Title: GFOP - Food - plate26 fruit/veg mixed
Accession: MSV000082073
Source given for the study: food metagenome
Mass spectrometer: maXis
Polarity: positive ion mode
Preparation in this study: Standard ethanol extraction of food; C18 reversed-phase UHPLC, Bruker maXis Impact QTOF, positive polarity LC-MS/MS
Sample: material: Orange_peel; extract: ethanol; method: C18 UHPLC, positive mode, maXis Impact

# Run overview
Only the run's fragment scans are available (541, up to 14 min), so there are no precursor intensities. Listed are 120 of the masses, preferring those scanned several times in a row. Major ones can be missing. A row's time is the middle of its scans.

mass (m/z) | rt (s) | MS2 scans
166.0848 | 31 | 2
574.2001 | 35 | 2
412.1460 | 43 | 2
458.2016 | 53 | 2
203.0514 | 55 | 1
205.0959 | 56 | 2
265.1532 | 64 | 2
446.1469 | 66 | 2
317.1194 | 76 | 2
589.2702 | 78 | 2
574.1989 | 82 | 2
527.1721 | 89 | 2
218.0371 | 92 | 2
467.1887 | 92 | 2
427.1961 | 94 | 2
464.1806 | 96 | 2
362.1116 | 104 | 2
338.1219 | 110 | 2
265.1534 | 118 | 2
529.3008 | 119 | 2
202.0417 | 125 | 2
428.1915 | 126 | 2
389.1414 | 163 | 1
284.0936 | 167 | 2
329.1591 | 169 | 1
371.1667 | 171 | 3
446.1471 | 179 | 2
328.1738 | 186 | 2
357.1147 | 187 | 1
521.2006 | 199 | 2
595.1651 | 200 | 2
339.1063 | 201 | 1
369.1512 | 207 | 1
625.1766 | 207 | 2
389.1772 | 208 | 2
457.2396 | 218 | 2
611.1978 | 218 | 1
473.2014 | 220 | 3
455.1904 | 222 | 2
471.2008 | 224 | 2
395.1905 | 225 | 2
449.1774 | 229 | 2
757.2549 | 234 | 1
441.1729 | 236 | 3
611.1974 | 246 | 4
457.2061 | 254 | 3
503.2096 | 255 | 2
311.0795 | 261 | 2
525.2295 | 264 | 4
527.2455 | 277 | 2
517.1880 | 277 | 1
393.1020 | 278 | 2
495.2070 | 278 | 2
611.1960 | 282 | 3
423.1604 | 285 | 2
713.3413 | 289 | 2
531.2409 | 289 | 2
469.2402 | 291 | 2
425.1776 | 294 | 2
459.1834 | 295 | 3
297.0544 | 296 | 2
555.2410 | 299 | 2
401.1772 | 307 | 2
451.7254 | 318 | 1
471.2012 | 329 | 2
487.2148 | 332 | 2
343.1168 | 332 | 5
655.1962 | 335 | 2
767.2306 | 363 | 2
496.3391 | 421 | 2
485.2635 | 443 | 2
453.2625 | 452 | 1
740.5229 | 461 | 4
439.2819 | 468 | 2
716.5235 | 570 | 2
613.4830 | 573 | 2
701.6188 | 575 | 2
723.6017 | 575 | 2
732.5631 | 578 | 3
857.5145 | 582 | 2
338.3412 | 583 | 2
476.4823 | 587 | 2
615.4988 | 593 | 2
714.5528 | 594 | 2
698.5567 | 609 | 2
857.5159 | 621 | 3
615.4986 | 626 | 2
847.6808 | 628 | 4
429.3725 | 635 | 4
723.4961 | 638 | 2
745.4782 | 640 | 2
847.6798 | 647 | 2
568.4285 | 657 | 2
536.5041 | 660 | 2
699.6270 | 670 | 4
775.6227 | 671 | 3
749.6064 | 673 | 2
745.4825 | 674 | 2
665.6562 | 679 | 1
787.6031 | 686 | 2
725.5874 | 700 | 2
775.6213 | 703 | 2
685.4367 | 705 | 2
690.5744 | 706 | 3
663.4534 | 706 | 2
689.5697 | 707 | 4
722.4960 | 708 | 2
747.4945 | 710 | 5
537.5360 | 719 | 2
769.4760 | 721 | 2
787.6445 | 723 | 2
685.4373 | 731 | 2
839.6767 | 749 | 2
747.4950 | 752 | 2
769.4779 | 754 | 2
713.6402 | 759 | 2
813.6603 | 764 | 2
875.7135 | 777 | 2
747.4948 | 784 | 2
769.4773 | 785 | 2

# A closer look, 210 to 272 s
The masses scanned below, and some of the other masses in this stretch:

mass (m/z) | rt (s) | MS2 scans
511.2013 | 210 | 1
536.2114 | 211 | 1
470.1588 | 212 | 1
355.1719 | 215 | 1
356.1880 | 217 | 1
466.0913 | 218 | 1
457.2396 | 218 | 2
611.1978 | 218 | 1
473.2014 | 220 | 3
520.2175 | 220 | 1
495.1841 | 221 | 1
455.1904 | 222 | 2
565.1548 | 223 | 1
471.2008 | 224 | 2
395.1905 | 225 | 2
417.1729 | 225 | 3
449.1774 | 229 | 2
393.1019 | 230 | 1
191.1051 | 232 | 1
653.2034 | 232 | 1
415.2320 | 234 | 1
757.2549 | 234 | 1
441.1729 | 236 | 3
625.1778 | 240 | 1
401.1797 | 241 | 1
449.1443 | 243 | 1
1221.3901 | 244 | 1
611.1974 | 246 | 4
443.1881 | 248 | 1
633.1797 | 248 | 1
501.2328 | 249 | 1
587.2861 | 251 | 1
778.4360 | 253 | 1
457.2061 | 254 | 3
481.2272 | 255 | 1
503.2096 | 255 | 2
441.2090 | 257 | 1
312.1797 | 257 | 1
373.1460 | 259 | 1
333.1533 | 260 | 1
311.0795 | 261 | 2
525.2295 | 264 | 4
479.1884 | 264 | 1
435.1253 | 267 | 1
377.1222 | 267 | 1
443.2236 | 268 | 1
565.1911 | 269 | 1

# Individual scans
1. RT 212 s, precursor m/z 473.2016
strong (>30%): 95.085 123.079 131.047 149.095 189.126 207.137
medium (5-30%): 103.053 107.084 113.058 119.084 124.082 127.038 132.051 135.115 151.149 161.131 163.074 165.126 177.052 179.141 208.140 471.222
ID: C22H33O11+; most likely C22H32O11 as [M+H]+. No structure assigned.
Peak assignments:
95.085 C7H11+
103.053 C8H7+
107.084 C8H11+
113.058 C6H9O2+
119.084 C9H11+
123.079 C8H11O+
127.038 C6H7O3+
131.047 C9H7O+
135.115 C10H15+
149.095 C10H13O+
161.131 C12H17+
163.074 C10H11O2+
165.126 C11H17O+
177.052 C10H9O3+
179.141 C12H19O+
189.126 C13H17O+
207.137 C13H19O2+

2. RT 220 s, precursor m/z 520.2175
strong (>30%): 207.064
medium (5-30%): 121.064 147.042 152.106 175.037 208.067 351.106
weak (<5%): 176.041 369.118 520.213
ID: C26H34NO10+; most likely C26H33NO10 as [M+H]+. No structure assigned. Likely class: Cinnamic acids and derivatives.
Possible structures for C26H33NO10 [M+H]+ (probability):
0.21 CNCCc1ccc(OC2OC(COC(=O)C=Cc3cc(OC)c(O)c(OC)c3)C(O)C(O)C2O)cc1 (in silico)
0.79 something else
Peak assignments:
121.064 C8H9O+
147.042 C9H7O2+
152.106 C9H14NO+
175.037 C10H7O3+
207.064 C11H11O4+
351.106 C17H19O8+
520.213 precursor

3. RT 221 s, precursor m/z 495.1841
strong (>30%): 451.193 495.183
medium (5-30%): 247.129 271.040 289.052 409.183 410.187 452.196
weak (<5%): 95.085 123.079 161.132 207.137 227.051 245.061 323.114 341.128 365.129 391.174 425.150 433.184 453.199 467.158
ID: Comes out with scan 1, and the two masses fit one molecule, C22H32O11, as [M+H]+ there and [M+Na]+ here. The ion is then C22H32NaO11+.
Peak assignments:
95.085 C7H11+
161.132 C12H17+
245.061 C8H14NaO7+
391.174 C21H27O7+
433.184 C21H30NaO8+
451.193 C21H32NaO9+
495.183 precursor

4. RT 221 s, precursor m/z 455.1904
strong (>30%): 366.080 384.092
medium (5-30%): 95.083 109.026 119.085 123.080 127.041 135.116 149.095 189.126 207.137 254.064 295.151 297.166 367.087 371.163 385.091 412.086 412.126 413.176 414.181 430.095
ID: The ion is C22H31O10+. Another ion of the same compound would help confirm this. Much of the strong signal is not assigned to this ion.

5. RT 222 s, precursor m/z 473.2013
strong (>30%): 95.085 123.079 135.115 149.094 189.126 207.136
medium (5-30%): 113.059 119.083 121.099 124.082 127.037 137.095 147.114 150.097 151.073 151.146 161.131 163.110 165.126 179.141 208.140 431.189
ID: C22H33O11+; most likely C22H32O11 as [M+H]+. No structure assigned.
Peak assignments:
95.085 C7H11+
113.059 C6H9O2+
119.083 C9H11+
121.099 C9H13+
123.079 C8H11O+
127.037 C6H7O3+
135.115 C10H15+
137.095 C9H13O+
147.114 C11H15+
149.094 C10H13O+
151.073 C9H11O2+
151.146 C11H19+
161.131 C12H17+
163.110 C11H15O+
165.126 C11H17O+
179.141 C12H19O+
189.126 C13H17O+
207.136 C13H19O2+
431.189 C20H31O10+

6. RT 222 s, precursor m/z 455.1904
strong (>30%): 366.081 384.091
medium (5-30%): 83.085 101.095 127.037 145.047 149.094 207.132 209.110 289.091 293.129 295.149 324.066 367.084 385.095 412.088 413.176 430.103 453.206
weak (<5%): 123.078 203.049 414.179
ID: The ion is C22H31O10+. Another ion of the same compound would help confirm this. Much of the strong signal is not assigned to this ion.

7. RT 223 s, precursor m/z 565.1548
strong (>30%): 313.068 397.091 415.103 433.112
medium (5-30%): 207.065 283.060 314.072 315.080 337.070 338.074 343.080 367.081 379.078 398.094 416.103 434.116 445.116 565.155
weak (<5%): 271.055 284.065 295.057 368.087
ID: C26H29O14+; most likely C26H28O14 as [M+H]+. No structure assigned. Likely class: Flavonoids.
Possible structures for C26H28O14 [M+H]+ (probability):
0.10 Isovitexin 2''-O-arabinoside, O=c1cc(-c2ccc(O)cc2)oc2cc(O)c(C3OC(CO)C(O)C(O)C3OC3OCC(O)C(O)C3O)c(O)c12
0.06 O=c1cc(-c2ccc(O)cc2)oc2c(C3OC(CO)C(O)C(O)C3OC3OCC(O)C(O)C3O)c(O)cc(O)c12
0.04 O=c1cc(-c2ccc(O)cc2)oc2c(C3OC(CO)C(O)C(O)C3OC3OC(CO)C(O)C3O)c(O)cc(O)c12
0.80 something else
Peak assignments:
207.065 C11H11O4+
271.055 C15H11O5+
283.060 C16H11O5+
313.068 C17H13O6+
337.070 C19H13O6+
343.080 C18H15O7+
433.112 C21H21O10+
565.155 precursor

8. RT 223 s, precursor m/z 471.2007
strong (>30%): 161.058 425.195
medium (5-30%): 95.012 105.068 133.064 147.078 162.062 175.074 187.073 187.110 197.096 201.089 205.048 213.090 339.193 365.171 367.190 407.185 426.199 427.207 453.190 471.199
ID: Formula C26H30O8, ion [M+H]+. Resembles Limonin (O1C(=O)C2OC23C(C)(CCC2C45COC(=O)CC4OC(C)(C)C5CC(=O)C23C)C1c1ccoc1) but not peak for peak; possibly an isomer.
Peak assignments:
95.012 C5H3O2+
105.068 C8H9+
133.064 C9H9O+
147.078 C10H11O+
161.058 C10H9O2+
175.074 C11H11O2+
187.073 C12H11O2+
197.096 C14H13O+
201.089 C13H13O2+
205.048 C11H9O4+
213.090 C14H13O2+
339.193 C22H27O3+
365.171 C23H25O4+
367.190 C23H27O4+
407.185 C25H27O5+
425.195 C25H29O6+
427.207 C25H31O6+
453.190 C26H29O7+
471.199 precursor

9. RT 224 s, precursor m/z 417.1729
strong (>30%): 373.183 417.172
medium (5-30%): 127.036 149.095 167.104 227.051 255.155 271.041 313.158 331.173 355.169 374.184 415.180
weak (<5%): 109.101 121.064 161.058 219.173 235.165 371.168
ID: C17H30NaO10+; most likely C17H30O10 as [M+Na]+. No structure assigned. Likely class: Fatty Acyls. This scan alone may not settle the call.
Peak assignments:
109.101 C8H13+
121.064 C8H9O+
127.036 C4H8NaO3+
149.095 C10H13O+
161.058 C10H9O2+
219.173 C15H23O+
271.041 C9H12NaO8+
313.158 C14H26NaO6+
355.169 C16H28NaO7+
371.168 C16H28NaO8+
373.183 C16H30NaO8+
417.172 precursor

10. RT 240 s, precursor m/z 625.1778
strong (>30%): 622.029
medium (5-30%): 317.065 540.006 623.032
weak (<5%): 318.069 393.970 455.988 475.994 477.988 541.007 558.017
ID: The ion is C28H33O16+. Much of the strong signal is not assigned to this ion.

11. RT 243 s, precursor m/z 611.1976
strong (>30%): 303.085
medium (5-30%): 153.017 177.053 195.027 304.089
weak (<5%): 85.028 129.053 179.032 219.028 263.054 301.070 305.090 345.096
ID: Tentatively Hesperidin, COc1ccc(C2CC(=O)c3c(O)cc(OC4OC(COC5OC(C)C(O)C(O)C5O)C(O)C(O)C4O)cc3O2)cc1O or a related isomer (C28H34O15, [M+H]+).
Peak assignments:
85.028 C4H5O2+
129.053 C6H9O3+
153.017 C7H5O4+
177.053 C10H9O3+
195.027 C9H7O5+
263.054 C13H11O6+
301.070 C16H13O6+
303.085 C16H15O6+

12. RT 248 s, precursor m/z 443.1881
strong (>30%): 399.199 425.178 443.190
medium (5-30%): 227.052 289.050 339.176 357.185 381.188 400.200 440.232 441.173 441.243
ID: Ion formula probably C21H31O10+. Another ion of the same compound would help confirm this.
Peak assignments:
227.052 C10H11O6+
339.176 C18H27O6+
357.185 C18H29O7+
381.188 C20H29O7+
399.199 C20H31O8+
425.178 C21H29O9+
443.190 precursor

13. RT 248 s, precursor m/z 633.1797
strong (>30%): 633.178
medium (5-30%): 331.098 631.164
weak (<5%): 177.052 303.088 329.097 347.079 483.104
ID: Appears at about the same time as scan 11, and together they fit one molecule, C28H34O15, as [M+H]+ there and [M+Na]+ here. Likely Hesperidin, COc1ccc(C2CC(=O)c3c(O)cc(OC4OC(COC5OC(C)C(O)C(O)C5O)C(O)C(O)C4O)cc3O2)cc1O or a close isomer (C28H34O15, [M+Na]+). Likely class: Flavonoids.
Possible structures for C28H34O15 [M+Na]+ (probability):
0.06 Hesperidin, COc1ccc(C2CC(=O)c3c(O)cc(OC4OC(COC5OC(C)C(O)C(O)C5O)C(O)C(O)C4O)cc3O2)cc1O
0.04 COc1cc(C2CC(=O)c3c(O)cc(OC4OC(CO)C(O)C(O)C4OC4OC(C)C(O)C(O)C4O)cc3O2)ccc1O
0.04 Neohesperidin, COc1ccc(C2CC(=O)c3c(O)cc(OC4OC(CO)C(O)C(O)C4OC4OC(C)C(O)C(O)C4O)cc3O2)cc1O
0.86 something else
Peak assignments:
303.088 C9H19O11+
633.178 precursor

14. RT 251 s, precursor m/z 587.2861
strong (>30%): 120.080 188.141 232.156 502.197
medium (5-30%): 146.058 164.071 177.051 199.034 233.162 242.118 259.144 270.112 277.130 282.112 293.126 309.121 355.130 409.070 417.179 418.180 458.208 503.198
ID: C33H39N4O6+; most likely C33H38N4O6 as [M+H]+. No structure assigned. Likely class: Carboxylic acids and derivatives.
Peak assignments:
120.080 C8H10N+
146.058 C9H8NO+
164.071 C9H10NO2+
177.051 C5H9N2O5+
188.141 C13H18N+
199.034 C7H7N2O5+
270.112 C16H16NO3+
293.126 C18H17N2O2+
309.121 C18H17N2O3+
355.130 C24H19O3+

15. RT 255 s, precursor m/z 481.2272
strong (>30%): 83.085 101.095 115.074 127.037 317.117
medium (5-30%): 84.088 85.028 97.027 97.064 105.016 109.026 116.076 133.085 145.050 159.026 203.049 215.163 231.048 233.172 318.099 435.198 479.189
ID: C21H37O12+; most likely C21H36O12 as [M+H]+. No structure assigned.
Peak assignments:
83.085 C6H11+
85.028 C4H5O2+
97.027 C5H5O2+
97.064 C6H9O+
101.095 C6H13O+
105.016 C3H5O4+
109.026 C6H5O2+
115.074 C6H11O2+
127.037 C6H7O3+
133.085 C6H13O3+
145.050 C6H9O4+
159.026 C6H7O5+
215.163 C12H23O3+
231.048 C9H11O7+
233.172 C12H25O4+
317.117 C14H21O8+

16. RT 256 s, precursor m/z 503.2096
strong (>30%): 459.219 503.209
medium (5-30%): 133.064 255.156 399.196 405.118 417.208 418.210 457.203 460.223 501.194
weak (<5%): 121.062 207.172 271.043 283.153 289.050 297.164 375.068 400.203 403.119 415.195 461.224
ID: Elutes with scan 15, and together they fit one molecule, C21H36O12, as [M+H]+ there and [M+Na]+ here. That would make the ion C21H36NaO12+.
Peak assignments:
133.064 C9H9O+
283.153 C15H23O5+
403.119 C15H24NaO11+
415.195 C20H31O9+
457.203 C20H34NaO10+
459.219 C20H36NaO10+
503.209 precursor

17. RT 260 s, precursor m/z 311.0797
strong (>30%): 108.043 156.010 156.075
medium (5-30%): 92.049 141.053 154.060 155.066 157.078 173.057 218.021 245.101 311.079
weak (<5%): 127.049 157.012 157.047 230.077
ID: Likely Sulfadimethoxine, COc1cc(NS(=O)(=O)c2ccc(N)cc2)nc(OC)n1 (C12H14N4O4S, [M+H]+). Likely class: Benzene and substituted derivatives.
Possible structures for C12H14N4O4S [M+H]+ (probability):
0.79 Sulfadimethoxine, COc1cc(NS(=O)(=O)c2ccc(N)cc2)nc(OC)n1
0.09 sulphamoprine, COc1cc(OC)nc(NS(=O)(=O)c2ccc(N)cc2)n1
0.05 Sulfadoxine, COc1ncnc(NS(=O)(=O)c2ccc(N)cc2)c1OC
0.07 something else
Peak assignments:
92.049 C6H6N+
108.043 C6H6NO+
141.053 C7H9O3+
154.060 C6H8N3O2+
156.010 C6H6NO2S+
156.075 C6H10N3O2+
218.021 C6H8N3O4S+
245.101 C12H13N4O2+
311.079 precursor

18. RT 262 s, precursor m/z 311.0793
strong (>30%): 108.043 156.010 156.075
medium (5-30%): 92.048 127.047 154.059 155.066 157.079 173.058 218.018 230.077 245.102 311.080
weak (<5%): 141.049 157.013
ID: Likely Sulfadimethoxine, COc1cc(NS(=O)(=O)c2ccc(N)cc2)nc(OC)n1 (C12H14N4O4S, [M+H]+). Likely class: Benzene and substituted derivatives.
Possible structures for C12H14N4O4S [M+H]+ (probability):
0.79 Sulfadimethoxine, COc1cc(NS(=O)(=O)c2ccc(N)cc2)nc(OC)n1
0.09 sulphamoprine, COc1cc(OC)nc(NS(=O)(=O)c2ccc(N)cc2)n1
0.05 Sulfadoxine, COc1ncnc(NS(=O)(=O)c2ccc(N)cc2)c1OC
0.07 something else
Peak assignments:
92.048 C6H6N+
108.043 C6H6NO+
154.059 C6H8N3O2+
156.010 C6H6NO2S+
156.075 C6H10N3O2+
245.102 C12H13N4O2+
311.080 precursor

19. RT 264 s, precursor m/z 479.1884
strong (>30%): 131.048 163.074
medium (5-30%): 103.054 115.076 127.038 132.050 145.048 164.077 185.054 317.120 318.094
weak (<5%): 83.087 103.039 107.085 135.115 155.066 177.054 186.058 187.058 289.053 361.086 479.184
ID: C22H32NaO10+; most likely C22H32O10 as [M+Na]+. No structure assigned. Another ion of the same compound would help confirm this.
Peak assignments:
103.054 C8H7+
115.076 C6H11O2+
127.038 C6H7O3+
131.048 C9H7O+
145.048 C6H9O4+
163.074 C10H11O2+
185.054 C10H10NaO2+
479.184 precursor

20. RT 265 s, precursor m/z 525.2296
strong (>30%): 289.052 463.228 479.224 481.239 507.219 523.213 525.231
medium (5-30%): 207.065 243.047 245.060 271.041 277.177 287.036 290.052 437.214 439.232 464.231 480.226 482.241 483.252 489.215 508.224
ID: C24H38NaO11+; most likely C24H38O11 as [M+Na]+. No structure assigned. This scan alone may not settle the call.
Peak assignments:
207.065 C11H11O4+
439.232 C23H35O8+
463.228 C23H36NaO8+
479.224 C23H36NaO9+
481.239 C23H38NaO9+
507.219 C24H36NaO10+
525.231 precursor

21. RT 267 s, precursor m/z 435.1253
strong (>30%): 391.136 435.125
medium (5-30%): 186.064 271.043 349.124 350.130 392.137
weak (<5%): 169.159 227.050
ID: C19H24NaO10+; most likely C19H24O10 as [M+Na]+. No structure assigned.
Possible structures for C19H24O10 [M+Na]+ (probability):
0.45 C=CCc1ccc(OC2OC(COC(=O)CC(=O)O)C(O)C(O)C2O)c(OC)c1
0.55 something else
Peak assignments:
227.050 C8H12NaO6+
271.043 C11H11O8+
349.124 C16H22NaO7+
391.136 C18H24NaO8+
435.125 precursor

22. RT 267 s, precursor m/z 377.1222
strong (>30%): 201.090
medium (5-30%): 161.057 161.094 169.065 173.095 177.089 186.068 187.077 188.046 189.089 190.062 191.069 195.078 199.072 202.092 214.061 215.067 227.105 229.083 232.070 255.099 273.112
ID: C19H21O8+; most likely C19H20O8 as [M+H]+. No structure assigned.
Peak assignments:
161.057 C10H9O2+
161.094 C11H13O+
173.095 C12H13O+
177.089 C11H13O2+
189.089 C12H13O2+
191.069 C11H11O3+
195.078 C14H11O+
199.072 C13H11O2+
201.090 C13H13O2+
215.067 C13H11O3+
227.105 C15H15O2+
229.083 C14H13O3+
255.099 C16H15O3+
273.112 C16H17O4+

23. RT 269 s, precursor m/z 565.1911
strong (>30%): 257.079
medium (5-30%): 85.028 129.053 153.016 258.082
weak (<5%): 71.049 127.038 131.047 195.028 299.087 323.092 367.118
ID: Tentatively CC1OC(OCC2OC(Oc3cc(O)c4c(c3)OC(c3ccccc3)CC4=O)C(O)C(O)C2O)C(O)C(O)C1O or a related isomer (C27H32O13, [M+H]+). Likely class: Flavonoids.
Possible structures for C27H32O13 [M+H]+ (probability):
0.24 CC1OC(OCC2OC(Oc3cc(O)c4c(c3)OC(c3ccccc3)CC4=O)C(O)C(O)C2O)C(O)C(O)C1O
0.17 Pinocembrin 7-rhamnosylglucoside, CC1OC(OC2C(Oc3cc(O)c4c(c3)OC(c3ccccc3)CC4=O)OC(CO)C(O)C2O)C(O)C(O)C1O
0.04 CC1OC(OC2C(O)C(CO)OC(Oc3cc(O)c4c(c3)OC(c3ccccc3)CC4=O)C2O)C(O)C(O)C1O
0.55 something else
Peak assignments:
85.028 C4H5O2+
129.053 C6H9O3+
153.016 C7H5O4+
257.079 C15H13O4+

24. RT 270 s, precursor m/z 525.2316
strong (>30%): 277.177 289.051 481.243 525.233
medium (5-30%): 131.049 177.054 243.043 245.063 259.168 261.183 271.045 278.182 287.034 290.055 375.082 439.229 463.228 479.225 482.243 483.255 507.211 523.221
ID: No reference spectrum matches. No formula scored well. Losses from the precursor: CH2O2 to 479.225, C3H2O3 to 439.229.

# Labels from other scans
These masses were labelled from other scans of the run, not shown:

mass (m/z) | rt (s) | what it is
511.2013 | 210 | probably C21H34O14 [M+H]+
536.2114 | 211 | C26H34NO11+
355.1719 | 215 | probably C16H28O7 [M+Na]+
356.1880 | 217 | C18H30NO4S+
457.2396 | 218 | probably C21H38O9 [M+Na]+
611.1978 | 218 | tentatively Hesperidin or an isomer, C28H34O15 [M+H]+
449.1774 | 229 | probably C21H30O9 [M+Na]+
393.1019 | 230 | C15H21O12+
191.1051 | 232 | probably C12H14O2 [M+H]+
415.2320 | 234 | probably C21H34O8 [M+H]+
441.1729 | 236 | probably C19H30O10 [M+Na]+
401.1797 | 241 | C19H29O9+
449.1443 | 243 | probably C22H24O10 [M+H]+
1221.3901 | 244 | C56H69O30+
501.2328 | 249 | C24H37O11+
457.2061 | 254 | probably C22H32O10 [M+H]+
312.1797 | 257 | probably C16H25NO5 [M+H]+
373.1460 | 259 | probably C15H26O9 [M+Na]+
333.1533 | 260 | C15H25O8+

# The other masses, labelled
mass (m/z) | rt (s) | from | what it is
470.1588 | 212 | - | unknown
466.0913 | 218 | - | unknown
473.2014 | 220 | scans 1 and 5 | probably C22H32O11 [M+H]+
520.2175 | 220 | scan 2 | probably C26H33NO10 [M+H]+
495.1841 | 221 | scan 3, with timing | probably [M+Na]+ of the molecule that gives 473.2014 (C22H32O11)
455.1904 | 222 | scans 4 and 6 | probably C22H31O10+ (the spectrum may be mixed)
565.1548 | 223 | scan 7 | probably C26H28O14 [M+H]+
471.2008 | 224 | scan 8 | tentatively Limonin or an isomer, C26H30O8 [M+H]+
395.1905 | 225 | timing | probably [M+H]+ of the molecule that gives 417.1729 (C17H30O10)
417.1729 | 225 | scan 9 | probably C17H30O10 [M+Na]+
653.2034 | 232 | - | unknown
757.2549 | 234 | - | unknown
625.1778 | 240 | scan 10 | probably C28H33O16+ (the spectrum may be mixed)
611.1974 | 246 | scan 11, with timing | probably [M+H]+ of the molecule that gives 633.1797 (likely Hesperidin or an isomer)
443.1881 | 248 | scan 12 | tentatively C21H31O10+
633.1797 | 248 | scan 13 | likely Hesperidin or an isomer, C28H34O15 [M+Na]+
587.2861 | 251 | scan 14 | probably C33H38N4O6 [M+H]+
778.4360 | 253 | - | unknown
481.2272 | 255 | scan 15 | probably C21H36O12 [M+H]+
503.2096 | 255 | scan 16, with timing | probably [M+Na]+ of the molecule that gives 481.2272 (C21H36O12)
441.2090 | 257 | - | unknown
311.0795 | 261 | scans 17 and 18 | likely Sulfadimethoxine, C12H14N4O4S [M+H]+, often an added standard
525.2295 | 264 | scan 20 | probably C24H38O11 [M+Na]+
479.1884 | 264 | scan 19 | probably C22H32O10 [M+Na]+
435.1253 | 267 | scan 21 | probably C19H24O10 [M+Na]+
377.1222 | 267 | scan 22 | probably C19H20O8 [M+H]+
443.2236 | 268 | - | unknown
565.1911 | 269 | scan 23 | tentatively CC1OC(OCC2OC(Oc3cc(O)c4c(c3)OC(c3ccccc3)CC4=O)C(O)C(O)C2O)C(O)C(O)C1O or an isomer, C27H32O13 [M+H]+

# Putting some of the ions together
- At 220 s, 2 masses probably come from one molecule, C22H32O11: 473.2014 [M+H]+ and 495.1841 [M+Na]+.
- At 225 s, 2 masses probably come from one molecule, C17H30O10: 417.1729 [M+Na]+ and 395.1905 [M+H]+.
- At 248 s, 2 masses probably come from one molecule, likely Hesperidin or an isomer (C28H34O15): 633.1797 [M+Na]+ and 611.1974 [M+H]+.
- At 255 s, 2 masses probably come from one molecule, C21H36O12: 481.2272 [M+H]+ and 503.2096 [M+Na]+.